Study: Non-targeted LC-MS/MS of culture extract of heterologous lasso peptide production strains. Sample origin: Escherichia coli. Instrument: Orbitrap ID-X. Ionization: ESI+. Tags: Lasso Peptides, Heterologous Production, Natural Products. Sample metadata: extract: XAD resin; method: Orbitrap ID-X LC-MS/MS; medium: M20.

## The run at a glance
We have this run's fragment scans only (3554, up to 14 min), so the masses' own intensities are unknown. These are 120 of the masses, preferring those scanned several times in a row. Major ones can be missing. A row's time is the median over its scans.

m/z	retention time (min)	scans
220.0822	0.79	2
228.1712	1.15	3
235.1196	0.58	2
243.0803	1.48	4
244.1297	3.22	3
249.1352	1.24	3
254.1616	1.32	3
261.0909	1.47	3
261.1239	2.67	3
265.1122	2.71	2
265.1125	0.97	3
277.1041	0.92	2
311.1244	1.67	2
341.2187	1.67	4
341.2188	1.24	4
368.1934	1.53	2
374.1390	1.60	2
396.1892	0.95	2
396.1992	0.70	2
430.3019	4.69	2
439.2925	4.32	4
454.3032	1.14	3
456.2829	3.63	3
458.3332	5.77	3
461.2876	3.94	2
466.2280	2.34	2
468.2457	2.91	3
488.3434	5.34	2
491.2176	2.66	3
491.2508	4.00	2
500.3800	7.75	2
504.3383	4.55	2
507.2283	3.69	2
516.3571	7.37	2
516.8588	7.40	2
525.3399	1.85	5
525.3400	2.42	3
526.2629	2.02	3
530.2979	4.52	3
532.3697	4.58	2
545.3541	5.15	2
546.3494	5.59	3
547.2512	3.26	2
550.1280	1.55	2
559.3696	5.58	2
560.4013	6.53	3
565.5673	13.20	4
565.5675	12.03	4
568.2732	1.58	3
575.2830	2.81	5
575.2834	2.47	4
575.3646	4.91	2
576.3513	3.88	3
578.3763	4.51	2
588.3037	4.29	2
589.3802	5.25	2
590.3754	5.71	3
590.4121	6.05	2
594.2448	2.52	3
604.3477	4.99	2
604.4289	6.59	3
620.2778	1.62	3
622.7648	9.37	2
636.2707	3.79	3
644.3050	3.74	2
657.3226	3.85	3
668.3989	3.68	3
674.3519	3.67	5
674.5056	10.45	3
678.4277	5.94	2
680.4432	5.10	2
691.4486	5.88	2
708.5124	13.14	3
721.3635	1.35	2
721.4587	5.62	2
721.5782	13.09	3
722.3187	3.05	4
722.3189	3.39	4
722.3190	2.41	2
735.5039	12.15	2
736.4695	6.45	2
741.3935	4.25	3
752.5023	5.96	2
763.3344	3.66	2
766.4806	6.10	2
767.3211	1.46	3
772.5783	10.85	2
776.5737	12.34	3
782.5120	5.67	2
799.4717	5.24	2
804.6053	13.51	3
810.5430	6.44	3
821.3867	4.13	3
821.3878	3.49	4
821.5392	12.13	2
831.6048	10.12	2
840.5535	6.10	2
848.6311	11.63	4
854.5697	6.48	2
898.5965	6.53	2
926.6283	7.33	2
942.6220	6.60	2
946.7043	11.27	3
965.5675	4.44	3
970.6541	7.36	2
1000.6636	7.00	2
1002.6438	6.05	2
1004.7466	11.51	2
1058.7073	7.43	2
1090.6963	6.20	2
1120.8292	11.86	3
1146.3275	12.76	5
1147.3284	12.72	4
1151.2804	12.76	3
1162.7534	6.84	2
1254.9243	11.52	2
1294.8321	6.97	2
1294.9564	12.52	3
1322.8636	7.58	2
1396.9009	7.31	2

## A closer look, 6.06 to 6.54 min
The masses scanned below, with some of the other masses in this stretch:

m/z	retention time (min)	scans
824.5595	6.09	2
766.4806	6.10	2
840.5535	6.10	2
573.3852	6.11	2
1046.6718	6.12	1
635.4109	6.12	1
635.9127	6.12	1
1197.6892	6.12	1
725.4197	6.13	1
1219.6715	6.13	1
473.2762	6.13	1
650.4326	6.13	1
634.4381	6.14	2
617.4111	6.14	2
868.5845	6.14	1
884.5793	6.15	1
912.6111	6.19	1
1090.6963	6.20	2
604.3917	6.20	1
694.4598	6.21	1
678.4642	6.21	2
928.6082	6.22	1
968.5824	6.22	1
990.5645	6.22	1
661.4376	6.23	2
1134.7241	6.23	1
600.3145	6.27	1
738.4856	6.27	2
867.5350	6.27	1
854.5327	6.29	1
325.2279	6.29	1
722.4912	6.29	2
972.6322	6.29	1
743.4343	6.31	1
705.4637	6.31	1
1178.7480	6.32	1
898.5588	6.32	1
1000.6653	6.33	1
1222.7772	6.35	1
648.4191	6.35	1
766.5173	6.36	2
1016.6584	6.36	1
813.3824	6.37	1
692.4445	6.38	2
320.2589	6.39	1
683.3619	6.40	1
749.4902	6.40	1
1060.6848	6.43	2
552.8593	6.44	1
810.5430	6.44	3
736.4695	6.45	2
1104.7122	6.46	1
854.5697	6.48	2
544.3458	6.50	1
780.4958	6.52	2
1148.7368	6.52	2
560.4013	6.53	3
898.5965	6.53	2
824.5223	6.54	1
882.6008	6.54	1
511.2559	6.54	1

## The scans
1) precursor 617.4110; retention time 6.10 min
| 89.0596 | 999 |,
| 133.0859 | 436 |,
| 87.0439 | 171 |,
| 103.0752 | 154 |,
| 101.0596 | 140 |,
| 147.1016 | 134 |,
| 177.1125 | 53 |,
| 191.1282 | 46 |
Ion formula probably C29H61O13+. Likely class: Organooxygen compounds.
Fragment ions:
  191.1282 C9H19O4+
  177.1125 C8H17O4+
  147.1016 C7H15O3+
  103.0752 C5H11O2+
  101.0596 C5H9O2+
  89.0596 C4H9O2+
  87.0439 C4H7O2+

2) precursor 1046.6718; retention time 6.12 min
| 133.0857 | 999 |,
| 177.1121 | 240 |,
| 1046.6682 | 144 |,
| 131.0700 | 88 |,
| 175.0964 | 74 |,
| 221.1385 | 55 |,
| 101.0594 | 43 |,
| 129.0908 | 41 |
Small ions: 131.0700 C6H11O3+. No formula scored well. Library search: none.

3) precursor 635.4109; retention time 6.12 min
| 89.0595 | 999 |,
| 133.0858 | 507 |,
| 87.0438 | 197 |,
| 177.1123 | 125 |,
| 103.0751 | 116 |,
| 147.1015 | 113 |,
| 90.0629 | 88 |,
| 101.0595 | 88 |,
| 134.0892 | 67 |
Small ions: 147.1015 C7H15O3+, 103.0751 C5H11O2+, 101.0595 C5H9O2+, 89.0595 C4H9O2+, 87.0438 C4H7O2+. No formula scored well. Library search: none.

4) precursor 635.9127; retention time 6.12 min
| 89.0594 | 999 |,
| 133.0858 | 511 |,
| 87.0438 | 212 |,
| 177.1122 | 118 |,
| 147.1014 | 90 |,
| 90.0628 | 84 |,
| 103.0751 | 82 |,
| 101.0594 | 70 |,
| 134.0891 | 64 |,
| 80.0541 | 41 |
Small ions: 147.1014 C7H15O3+, 103.0751 C5H11O2+, 101.0594 C5H9O2+, 89.0594 C4H9O2+, 87.0438 C4H7O2+. No formula scored well. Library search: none.

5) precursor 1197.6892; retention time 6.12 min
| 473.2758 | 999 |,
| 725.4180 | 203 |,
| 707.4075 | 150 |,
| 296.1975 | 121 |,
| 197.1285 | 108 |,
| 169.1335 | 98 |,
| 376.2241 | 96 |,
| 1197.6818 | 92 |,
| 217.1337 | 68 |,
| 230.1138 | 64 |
Ion formula probably C58H93N12O15+.
Fragment ions:
  1197.6818 C58H93N12O15+ precursor
  296.1975 C15H26N3O3+
  230.1138 C9H16N3O4+
  217.1337 C13H17N2O+
  197.1285 C10H17N2O2+
  169.1335 C9H17N2O+

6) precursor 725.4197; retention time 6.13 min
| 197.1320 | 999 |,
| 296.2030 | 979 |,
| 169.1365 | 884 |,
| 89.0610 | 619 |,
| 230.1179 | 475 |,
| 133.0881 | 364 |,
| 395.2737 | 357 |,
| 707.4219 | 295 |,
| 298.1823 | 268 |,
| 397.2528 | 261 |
Likely formula C33H56N8O10 ([M+H]+, ion C33H57N8O10+). This scan alone may not settle the call.
Fragment ions:
  230.1179 C14H16NO2+
  197.1320 C15H17+

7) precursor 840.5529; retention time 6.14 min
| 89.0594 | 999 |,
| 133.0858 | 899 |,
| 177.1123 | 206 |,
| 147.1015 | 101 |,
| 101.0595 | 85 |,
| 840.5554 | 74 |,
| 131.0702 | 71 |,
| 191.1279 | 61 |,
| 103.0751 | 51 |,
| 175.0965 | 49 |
Ion formula probably C38H82NO18+.
Fragment ions:
  840.5554 C38H82NO18+ precursor
  191.1279 C9H19O4+
  177.1123 C8H17O4+
  175.0965 C8H15O4+
  147.1015 C7H15O3+
  131.0702 C6H11O3+
  103.0751 C5H11O2+
  101.0595 C5H9O2+
  89.0594 C4H9O2+

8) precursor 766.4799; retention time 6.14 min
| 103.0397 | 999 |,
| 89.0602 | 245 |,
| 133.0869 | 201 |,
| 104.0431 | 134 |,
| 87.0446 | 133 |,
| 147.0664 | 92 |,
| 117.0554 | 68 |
[M+NH4]+ of C34H68O17; best candidate, uncertain: CC(C)(C)OC(=O)COCCOCCOCCOCCOCCOCCOCCOCCOCCOCCOCCOCCOCCOCCO. Likely class: Carboxylic acids and derivatives.
Fragment ions:
  117.0554 C5H9O3+
  103.0397 C4H7O3+
  89.0602 C4H9O2+
  87.0446 C4H7O2+
Possible structures for C34H68O17 [M+NH4]+ (probability):
  CC(C)(C)OC(=O)COCCOCCOCCOCCOCCOCCOCCOCCOCCOCCOCCOCCOCCOCCO 52%
  other 48%

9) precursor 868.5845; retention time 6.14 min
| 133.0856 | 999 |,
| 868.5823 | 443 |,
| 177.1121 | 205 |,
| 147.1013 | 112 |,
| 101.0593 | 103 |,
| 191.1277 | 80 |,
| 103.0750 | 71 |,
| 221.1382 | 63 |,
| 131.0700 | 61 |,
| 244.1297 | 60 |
Small ions: 147.1013 C7H15O3+, 131.0700 C6H11O3+. No formula scored well. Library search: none.

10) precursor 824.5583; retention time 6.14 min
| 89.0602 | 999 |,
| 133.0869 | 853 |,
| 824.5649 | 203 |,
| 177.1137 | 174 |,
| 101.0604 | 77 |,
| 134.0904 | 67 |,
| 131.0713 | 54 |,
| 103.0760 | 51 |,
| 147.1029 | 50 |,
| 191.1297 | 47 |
Small ions: 103.0760 C5H11O2+, 101.0604 C5H9O2+, 89.0602 C4H9O2+. No formula scored well. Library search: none.

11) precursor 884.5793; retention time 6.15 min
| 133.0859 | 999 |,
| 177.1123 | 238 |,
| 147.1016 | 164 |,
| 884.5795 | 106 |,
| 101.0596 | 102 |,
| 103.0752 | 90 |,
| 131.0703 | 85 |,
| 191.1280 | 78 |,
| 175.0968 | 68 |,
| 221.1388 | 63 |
Small ions: 147.1016 C7H15O3+, 131.0703 C6H11O3+, 103.0752 C5H11O2+, 101.0596 C5H9O2+. No formula scored well. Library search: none.

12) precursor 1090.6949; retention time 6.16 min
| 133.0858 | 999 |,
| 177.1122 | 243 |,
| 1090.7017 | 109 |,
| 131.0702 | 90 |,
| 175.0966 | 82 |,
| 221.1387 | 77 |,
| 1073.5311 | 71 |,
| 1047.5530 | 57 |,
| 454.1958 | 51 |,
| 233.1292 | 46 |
Small ions: 131.0702 C6H11O3+. No formula scored well. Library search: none.

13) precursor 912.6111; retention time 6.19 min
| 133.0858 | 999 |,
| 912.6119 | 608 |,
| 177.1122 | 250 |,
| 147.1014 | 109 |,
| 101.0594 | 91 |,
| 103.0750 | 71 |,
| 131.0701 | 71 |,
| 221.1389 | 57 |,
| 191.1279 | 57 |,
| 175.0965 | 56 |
Small ions: 147.1014 C7H15O3+, 131.0701 C6H11O3+, 103.0750 C5H11O2+, 101.0594 C5H9O2+. No formula scored well. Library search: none.

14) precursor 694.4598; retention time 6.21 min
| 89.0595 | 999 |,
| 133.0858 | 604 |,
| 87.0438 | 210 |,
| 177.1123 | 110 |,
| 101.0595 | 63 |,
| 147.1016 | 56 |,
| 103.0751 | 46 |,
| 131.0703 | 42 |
Likely formula C31H64O15 ([M+NH4]+, ion C31H68NO15+). Likely class: Organooxygen compounds.
Fragment ions:
  177.1123 C8H17O4+
  147.1016 C7H15O3+
  131.0703 C6H11O3+
  103.0751 C5H11O2+
  101.0595 C5H9O2+
  89.0595 C4H9O2+
  87.0438 C4H7O2+

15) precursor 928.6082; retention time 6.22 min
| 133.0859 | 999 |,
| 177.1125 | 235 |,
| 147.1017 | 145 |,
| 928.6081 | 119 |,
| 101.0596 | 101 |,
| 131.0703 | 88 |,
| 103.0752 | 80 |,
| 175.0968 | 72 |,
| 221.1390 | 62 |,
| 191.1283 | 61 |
Small ions: 147.1017 C7H15O3+, 131.0703 C6H11O3+, 103.0752 C5H11O2+, 101.0596 C5H9O2+. No formula scored well. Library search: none.

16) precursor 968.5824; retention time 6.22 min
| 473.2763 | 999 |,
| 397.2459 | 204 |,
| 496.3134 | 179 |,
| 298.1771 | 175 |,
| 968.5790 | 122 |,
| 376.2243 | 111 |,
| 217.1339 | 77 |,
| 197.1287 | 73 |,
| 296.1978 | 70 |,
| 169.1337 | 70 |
Tentatively CC(C)CC(NC(=O)C(Cc1ccccc1)NC(=O)C1CCCN1C(=O)C1CCCN1C(=O)C(NC(=O)C(NC(=O)C(NC(=O)C1CCCN1C(=O)C(N)C(C)O)C(C)C)C(C)C)C(C)C)C(=O)O or a related isomer (C49H77N9O11, [M+H]+). Likely class: Polypeptides.
Fragment ions:
  968.5790 C49H78N9O11+ precursor
  296.1978 C15H26N3O3+
  217.1339 C13H17N2O+
  197.1287 C10H17N2O2+
  169.1337 C9H17N2O+
Possible structures for C49H77N9O11 [M+H]+ (probability):
  CC(C)CC(NC(=O)C(Cc1ccccc1)NC(=O)C1CCCN1C(=O)C1CCCN1C(=O)C(NC(=O)C(NC(=O)C(NC(=O)C1CCCN1C(=O)C(N)C(C)O)C(C)C)C(C)C)C(C)C)C(=O)O 29%
  other 71%

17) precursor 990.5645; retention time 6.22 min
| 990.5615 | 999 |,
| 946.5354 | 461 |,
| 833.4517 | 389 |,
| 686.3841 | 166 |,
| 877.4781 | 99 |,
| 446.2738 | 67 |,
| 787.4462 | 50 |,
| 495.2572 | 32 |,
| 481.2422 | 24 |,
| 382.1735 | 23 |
Comes out with scan 16, and the two masses fit one molecule, C49H77N9O11, as [M+H]+ there and [M+Na]+ here. Tentatively CC(C)CC(NC(=O)C(Cc1ccccc1)NC(=O)C1CCCN1C(=O)C1CCCN1C(=O)C(NC(=O)C(NC(=O)C(NC(=O)C1CCCN1C(=O)C(N)C(C)O)C(C)C)C(C)C)C(C)C)C(=O)O or a related isomer (C49H77N9O11, [M+Na]+). Likely class: Polypeptides.
Fragment ions:
  990.5615 C49H77N9NaO11+ precursor
  946.5354 C47H73N9NaO10+ loss of C2H4O
  877.4781 C43H66N8NaO10+ loss of C6H11NO
  833.4517 C41H62N8NaO9+ loss of C8H15NO2
Possible structures for C49H77N9O11 [M+Na]+ (probability):
  CC(C)CC(NC(=O)C(Cc1ccccc1)NC(=O)C1CCCN1C(=O)C1CCCN1C(=O)C(NC(=O)C(NC(=O)C(NC(=O)C1CCCN1C(=O)C(N)C(C)O)C(C)C)C(C)C)C(C)C)C(=O)O 19%
  other 81%

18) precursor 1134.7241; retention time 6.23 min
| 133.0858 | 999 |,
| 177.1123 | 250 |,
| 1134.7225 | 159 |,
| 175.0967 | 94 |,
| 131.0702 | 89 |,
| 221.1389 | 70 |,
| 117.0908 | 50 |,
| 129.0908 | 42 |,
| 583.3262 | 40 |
Small ions: 131.0702 C6H11O3+, 117.0908 C6H13O2+. No formula scored well. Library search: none.

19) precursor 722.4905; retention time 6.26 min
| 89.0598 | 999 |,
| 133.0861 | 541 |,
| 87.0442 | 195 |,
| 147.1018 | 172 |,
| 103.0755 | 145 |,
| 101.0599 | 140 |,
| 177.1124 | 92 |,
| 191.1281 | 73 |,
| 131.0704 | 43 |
Small ions: 147.1018 C7H15O3+, 103.0755 C5H11O2+, 101.0599 C5H9O2+, 89.0598 C4H9O2+, 87.0442 C4H7O2+. No formula scored well. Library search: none.

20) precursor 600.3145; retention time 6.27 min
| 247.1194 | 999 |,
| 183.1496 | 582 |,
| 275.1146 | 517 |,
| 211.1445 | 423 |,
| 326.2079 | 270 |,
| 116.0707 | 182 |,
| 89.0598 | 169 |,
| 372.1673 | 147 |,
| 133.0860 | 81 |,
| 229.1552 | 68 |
Ion formula probably C29H42N7O7+.
Fragment ions:
  372.1673 C18H22N5O4+
  275.1146 C13H15N4O3+
  247.1194 C12H15N4O2+
  229.1552 C11H21N2O3+
  211.1445 C11H19N2O2+
  183.1496 C10H19N2O+
  116.0707 C5H10NO2+

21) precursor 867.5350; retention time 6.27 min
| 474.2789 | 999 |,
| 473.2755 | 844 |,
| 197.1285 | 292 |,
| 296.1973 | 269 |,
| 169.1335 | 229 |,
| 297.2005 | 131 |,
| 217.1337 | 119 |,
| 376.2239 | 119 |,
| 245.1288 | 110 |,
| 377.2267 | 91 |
Likely formula C45H70N8O9 ([M+H]+, ion C45H71N8O9+).
Fragment ions:
  474.2789 C34H36NO+
  296.1973 C15H26N3O3+
  245.1288 C14H17N2O2+
  217.1337 C13H17N2O+
  197.1285 C10H17N2O2+
  169.1335 C9H17N2O+

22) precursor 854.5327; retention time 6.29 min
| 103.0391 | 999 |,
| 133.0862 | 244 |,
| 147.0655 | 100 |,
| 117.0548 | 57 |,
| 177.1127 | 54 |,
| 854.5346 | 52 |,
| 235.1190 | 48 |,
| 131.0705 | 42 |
Small ions: 147.0655 C6H11O4+, 117.0548 C5H9O3+, 103.0391 C4H7O3+. No formula scored well. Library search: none.

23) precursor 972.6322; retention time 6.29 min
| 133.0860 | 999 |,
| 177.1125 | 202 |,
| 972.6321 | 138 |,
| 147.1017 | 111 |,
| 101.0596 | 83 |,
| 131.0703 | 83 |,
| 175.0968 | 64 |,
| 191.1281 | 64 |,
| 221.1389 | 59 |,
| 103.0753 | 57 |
Small ions: 147.1017 C7H15O3+, 131.0703 C6H11O3+, 103.0753 C5H11O2+, 101.0596 C5H9O2+. No formula scored well. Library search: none.

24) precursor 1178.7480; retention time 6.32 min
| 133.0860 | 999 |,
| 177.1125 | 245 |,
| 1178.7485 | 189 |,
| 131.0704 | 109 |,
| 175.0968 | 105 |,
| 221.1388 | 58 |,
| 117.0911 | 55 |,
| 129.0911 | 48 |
Small ions: 131.0704 C6H11O3+, 117.0911 C6H13O2+. No formula scored well. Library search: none.

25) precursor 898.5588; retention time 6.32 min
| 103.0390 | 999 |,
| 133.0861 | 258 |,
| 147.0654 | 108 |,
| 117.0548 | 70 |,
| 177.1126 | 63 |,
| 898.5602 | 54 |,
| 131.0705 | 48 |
Small ions: 147.0654 C6H11O4+, 117.0548 C5H9O3+, 103.0390 C4H7O3+. No formula scored well. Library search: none.

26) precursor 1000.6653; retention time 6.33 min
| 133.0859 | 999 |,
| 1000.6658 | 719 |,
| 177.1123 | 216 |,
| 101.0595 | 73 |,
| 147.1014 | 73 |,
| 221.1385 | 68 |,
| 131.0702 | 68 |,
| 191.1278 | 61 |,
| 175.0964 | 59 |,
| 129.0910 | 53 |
Ion formula probably C46H98NO21+.
Fragment ions:
  1000.6658 C46H98NO21+ precursor
  221.1385 C10H21O5+
  191.1278 C9H19O4+
  177.1123 C8H17O4+
  175.0964 C8H15O4+
  147.1014 C7H15O3+
  131.0702 C6H11O3+
  129.0910 C7H13O2+
  101.0595 C5H9O2+

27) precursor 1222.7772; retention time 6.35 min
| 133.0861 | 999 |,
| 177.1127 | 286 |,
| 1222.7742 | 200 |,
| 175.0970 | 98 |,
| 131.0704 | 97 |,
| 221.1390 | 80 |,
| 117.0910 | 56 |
Small ions: 131.0704 C6H11O3+, 117.0910 C6H13O2+. No formula scored well. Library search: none.

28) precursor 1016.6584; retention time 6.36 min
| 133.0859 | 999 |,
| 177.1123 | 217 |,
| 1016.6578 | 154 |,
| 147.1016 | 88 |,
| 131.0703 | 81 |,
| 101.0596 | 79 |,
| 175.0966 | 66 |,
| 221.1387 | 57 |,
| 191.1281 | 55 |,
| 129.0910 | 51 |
Small ions: 147.1016 C7H15O3+, 131.0703 C6H11O3+, 129.0910 C7H13O2+, 101.0596 C5H9O2+. No formula scored well. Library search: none.

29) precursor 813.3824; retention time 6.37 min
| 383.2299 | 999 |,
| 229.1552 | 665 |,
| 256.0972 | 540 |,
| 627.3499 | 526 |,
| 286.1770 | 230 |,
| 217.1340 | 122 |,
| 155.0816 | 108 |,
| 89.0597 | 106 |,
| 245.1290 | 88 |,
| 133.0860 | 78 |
Small ions: 155.0816 C7H11N2O2+, 89.0597 C4H9O2+. No formula scored well. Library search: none.

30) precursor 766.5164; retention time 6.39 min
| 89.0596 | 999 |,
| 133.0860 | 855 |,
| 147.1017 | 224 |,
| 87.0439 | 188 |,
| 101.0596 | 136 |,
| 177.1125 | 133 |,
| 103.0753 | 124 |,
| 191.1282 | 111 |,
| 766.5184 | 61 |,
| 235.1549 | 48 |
Likely formula C35H72O16 ([M+NH4]+, ion C35H76NO16+). Likely class: Organooxygen compounds.
Fragment ions:
  766.5184 C35H76NO16+ precursor
  235.1549 C11H23O5+
  191.1282 C9H19O4+
  177.1125 C8H17O4+
  147.1017 C7H15O3+
  103.0753 C5H11O2+
  101.0596 C5H9O2+
  89.0596 C4H9O2+
  87.0439 C4H7O2+

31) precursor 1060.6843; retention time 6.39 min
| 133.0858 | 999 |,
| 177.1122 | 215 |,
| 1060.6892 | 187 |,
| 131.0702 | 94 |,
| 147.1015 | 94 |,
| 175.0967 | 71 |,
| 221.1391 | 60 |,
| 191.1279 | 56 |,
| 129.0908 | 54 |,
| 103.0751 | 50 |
Ion formula probably C48H102NO23+.
Fragment ions:
  1060.6892 C48H102NO23+ precursor
  221.1391 C10H21O5+
  191.1279 C9H19O4+
  177.1122 C8H17O4+
  175.0967 C8H15O4+
  147.1015 C7H15O3+
  131.0702 C6H11O3+
  129.0908 C7H13O2+
  103.0751 C5H11O2+

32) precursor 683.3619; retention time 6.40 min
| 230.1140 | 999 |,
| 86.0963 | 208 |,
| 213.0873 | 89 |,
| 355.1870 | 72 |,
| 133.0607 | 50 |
Ion formula probably C31H51N6O11+.
Fragment ions:
  230.1140 C9H16N3O4+
  213.0873 C9H13N2O4+
  133.0607 C4H9N2O3+
  86.0963 C5H12N+

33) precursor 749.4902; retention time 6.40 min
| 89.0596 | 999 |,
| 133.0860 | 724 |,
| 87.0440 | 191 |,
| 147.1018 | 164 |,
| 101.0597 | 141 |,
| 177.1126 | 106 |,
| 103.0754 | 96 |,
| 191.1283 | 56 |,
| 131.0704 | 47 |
Elutes with scan 30, and together they fit one molecule, C35H72O16, as [M+NH4]+ there and [M+H]+ here. The ion is then C35H73O16+.
Fragment ions:
  191.1283 C9H19O4+
  177.1126 C8H17O4+
  147.1018 C7H15O3+
  131.0704 C6H11O3+
  103.0754 C5H11O2+
  101.0597 C5H9O2+
  89.0596 C4H9O2+
  87.0440 C4H7O2+

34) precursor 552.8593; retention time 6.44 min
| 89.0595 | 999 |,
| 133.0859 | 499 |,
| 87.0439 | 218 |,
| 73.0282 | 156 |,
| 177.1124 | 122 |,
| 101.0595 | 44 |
Small ions: 89.0595 C4H9O2+, 87.0439 C4H7O2+, 73.0282 C3H5O2+. No formula scored well. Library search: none.

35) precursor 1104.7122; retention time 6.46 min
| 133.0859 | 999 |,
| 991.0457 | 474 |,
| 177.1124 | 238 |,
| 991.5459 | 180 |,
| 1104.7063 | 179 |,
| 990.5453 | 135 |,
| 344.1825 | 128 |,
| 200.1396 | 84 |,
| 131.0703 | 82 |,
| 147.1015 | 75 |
Small ions: 147.1015 C7H15O3+, 131.0703 C6H11O3+. No formula scored well. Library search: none.

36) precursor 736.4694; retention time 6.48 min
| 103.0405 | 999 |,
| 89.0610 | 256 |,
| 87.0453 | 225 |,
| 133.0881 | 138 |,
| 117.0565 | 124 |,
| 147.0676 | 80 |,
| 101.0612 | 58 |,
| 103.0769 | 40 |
Likely formula C33H66O16 ([M+NH4]+, ion C33H70NO16+).

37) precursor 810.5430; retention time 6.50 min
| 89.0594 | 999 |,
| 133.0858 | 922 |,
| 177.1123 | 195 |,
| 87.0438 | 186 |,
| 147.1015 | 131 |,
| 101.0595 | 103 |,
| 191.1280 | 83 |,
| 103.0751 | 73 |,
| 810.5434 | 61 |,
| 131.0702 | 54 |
Small ions: 147.1015 C7H15O3+, 131.0702 C6H11O3+, 103.0751 C5H11O2+, 101.0595 C5H9O2+, 89.0594 C4H9O2+, 87.0438 C4H7O2+. No formula scored well. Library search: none.

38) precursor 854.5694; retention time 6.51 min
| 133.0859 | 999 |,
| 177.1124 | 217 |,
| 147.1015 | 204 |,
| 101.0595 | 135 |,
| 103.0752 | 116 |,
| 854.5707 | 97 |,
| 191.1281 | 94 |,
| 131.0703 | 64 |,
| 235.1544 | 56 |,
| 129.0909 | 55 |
Ion formula probably C39H84NO18+.
Fragment ions:
  854.5707 C39H84NO18+ precursor
  235.1544 C11H23O5+
  191.1281 C9H19O4+
  177.1124 C8H17O4+
  147.1015 C7H15O3+
  131.0703 C6H11O3+
  129.0909 C7H13O2+
  103.0752 C5H11O2+
  101.0595 C5H9O2+

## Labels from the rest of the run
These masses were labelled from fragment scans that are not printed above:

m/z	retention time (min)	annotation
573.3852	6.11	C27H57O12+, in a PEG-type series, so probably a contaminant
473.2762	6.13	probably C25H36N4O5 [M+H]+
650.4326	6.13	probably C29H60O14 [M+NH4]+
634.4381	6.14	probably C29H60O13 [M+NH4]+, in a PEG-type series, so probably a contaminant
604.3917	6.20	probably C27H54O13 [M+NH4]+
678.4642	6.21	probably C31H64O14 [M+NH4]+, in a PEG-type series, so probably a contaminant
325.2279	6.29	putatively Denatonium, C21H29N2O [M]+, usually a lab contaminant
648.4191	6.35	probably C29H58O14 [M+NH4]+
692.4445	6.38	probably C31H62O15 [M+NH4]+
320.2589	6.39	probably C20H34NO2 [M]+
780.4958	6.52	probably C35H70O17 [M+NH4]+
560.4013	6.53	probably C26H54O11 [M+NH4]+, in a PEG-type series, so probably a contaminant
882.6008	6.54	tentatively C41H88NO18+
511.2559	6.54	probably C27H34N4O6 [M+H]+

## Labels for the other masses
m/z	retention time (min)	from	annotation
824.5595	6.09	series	probably an ethoxylated polymer, one of a series with steps of C2H4O
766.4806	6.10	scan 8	tentatively CC(C)(C)OC(=O)COCCOCCOCCOCCOCCOCCOCCOCCOCCOCCOCCOCCOCCOCCO, C34H68O17 [M+NH4]+, usually a lab contaminant
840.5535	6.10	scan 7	tentatively C38H82NO18+, in a PEG-type series, so probably a contaminant
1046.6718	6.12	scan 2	unknown
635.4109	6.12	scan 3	unknown
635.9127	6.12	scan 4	unknown
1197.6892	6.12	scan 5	tentatively C58H93N12O15+
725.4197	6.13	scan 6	probably C33H56N8O10 [M+H]+
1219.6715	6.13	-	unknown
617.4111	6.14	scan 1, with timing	probably [M+H]+ of the molecule that gives 634.4381 (C29H60O13), in a PEG-type series, so probably a contaminant
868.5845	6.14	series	probably an ethoxylated polymer, one of a series with steps of C2H4O
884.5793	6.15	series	probably an ethoxylated polymer, one of a series with steps of C2H4O
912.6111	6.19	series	probably an ethoxylated polymer, one of a series with steps of C2H4O
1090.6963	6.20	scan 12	unknown
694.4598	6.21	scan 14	probably C31H64O15 [M+NH4]+
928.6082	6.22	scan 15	unknown
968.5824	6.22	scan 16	tentatively CC(C)CC(NC(=O)C(Cc1ccccc1)NC(=O)C1CCCN1C(=O)C1CCCN1C(=O)C(NC(=O)C(NC(=O)C(NC(=O)C1CCCN1C(=O)C(N)C(C)O)C(C)C)C(C)C)C(C)C)C(=O)O or an isomer, C49H77N9O11 [M+H]+
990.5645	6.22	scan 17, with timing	probably [M+Na]+ of the molecule that gives 968.5824 (C49H77N9O11)
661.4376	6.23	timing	probably [M+H]+ of the molecule that gives 678.4642 (C31H64O14), in a PEG-type series, so probably a contaminant
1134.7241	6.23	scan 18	unknown
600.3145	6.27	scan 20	tentatively C29H42N7O7+
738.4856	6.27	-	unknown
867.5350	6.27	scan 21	probably C45H70N8O9 [M+H]+
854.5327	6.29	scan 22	unknown
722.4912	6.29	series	probably an ethoxylated polymer, one of a series with steps of C2H4O
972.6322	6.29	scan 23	unknown
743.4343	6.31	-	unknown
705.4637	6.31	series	probably an ethoxylated polymer, one of a series with steps of C2H4O
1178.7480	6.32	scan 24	unknown
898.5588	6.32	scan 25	unknown
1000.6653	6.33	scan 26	tentatively C46H98NO21+
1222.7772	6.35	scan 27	unknown
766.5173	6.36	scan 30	probably C35H72O16 [M+NH4]+, in a PEG-type series, so probably a contaminant
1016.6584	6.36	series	probably an ethoxylated polymer, one of a series with steps of C2H4O
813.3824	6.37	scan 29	unknown
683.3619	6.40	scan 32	tentatively C31H51N6O11+
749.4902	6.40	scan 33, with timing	probably [M+H]+ of the molecule that gives 766.5173 (C35H72O16), in a PEG-type series, so probably a contaminant
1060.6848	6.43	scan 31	tentatively C48H102NO23+, in a PEG-type series, so probably a contaminant
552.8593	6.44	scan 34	unknown
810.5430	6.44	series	probably an ethoxylated polymer, one of a series with steps of C2H4O
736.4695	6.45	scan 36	probably C33H66O16 [M+NH4]+
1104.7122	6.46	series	probably an ethoxylated polymer, one of a series with steps of C2H4O
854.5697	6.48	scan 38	tentatively C39H84NO18+, in a PEG-type series, so probably a contaminant
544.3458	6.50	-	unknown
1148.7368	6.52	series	probably an ethoxylated polymer, one of a series with steps of C2H4O
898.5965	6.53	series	probably an ethoxylated polymer, one of a series with steps of C2H4O
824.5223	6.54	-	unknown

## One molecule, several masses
- At 6.14 min, 2 masses probably come from one molecule, C29H60O13, in a PEG-type series, so probably a contaminant: 634.4381 [M+NH4]+ and 617.4111 [M+H]+.
- At 6.21 min, 2 masses probably come from one molecule, C31H64O14, in a PEG-type series, so probably a contaminant: 678.4642 [M+NH4]+ and 661.4376 [M+H]+.
- At 6.22 min, 2 masses probably come from one molecule, tentatively CC(C)CC(NC(=O)C(Cc1ccccc1)NC(=O)C1CCCN1C(=O)C1CCCN1C(=O)C(NC(=O)C(NC(=O)C(NC(=O)C1CCCN1C(=O)C(N)C(C)O)C(C)C)C(C)C)C(C)C)C(=O)O or an isomer (C49H77N9O11): 968.5824 [M+H]+ and 990.5645 [M+Na]+.
- At 6.36 min, 2 masses probably come from one molecule, C35H72O16, in a PEG-type series, so probably a contaminant: 766.5173 [M+NH4]+ and 749.4902 [M+H]+.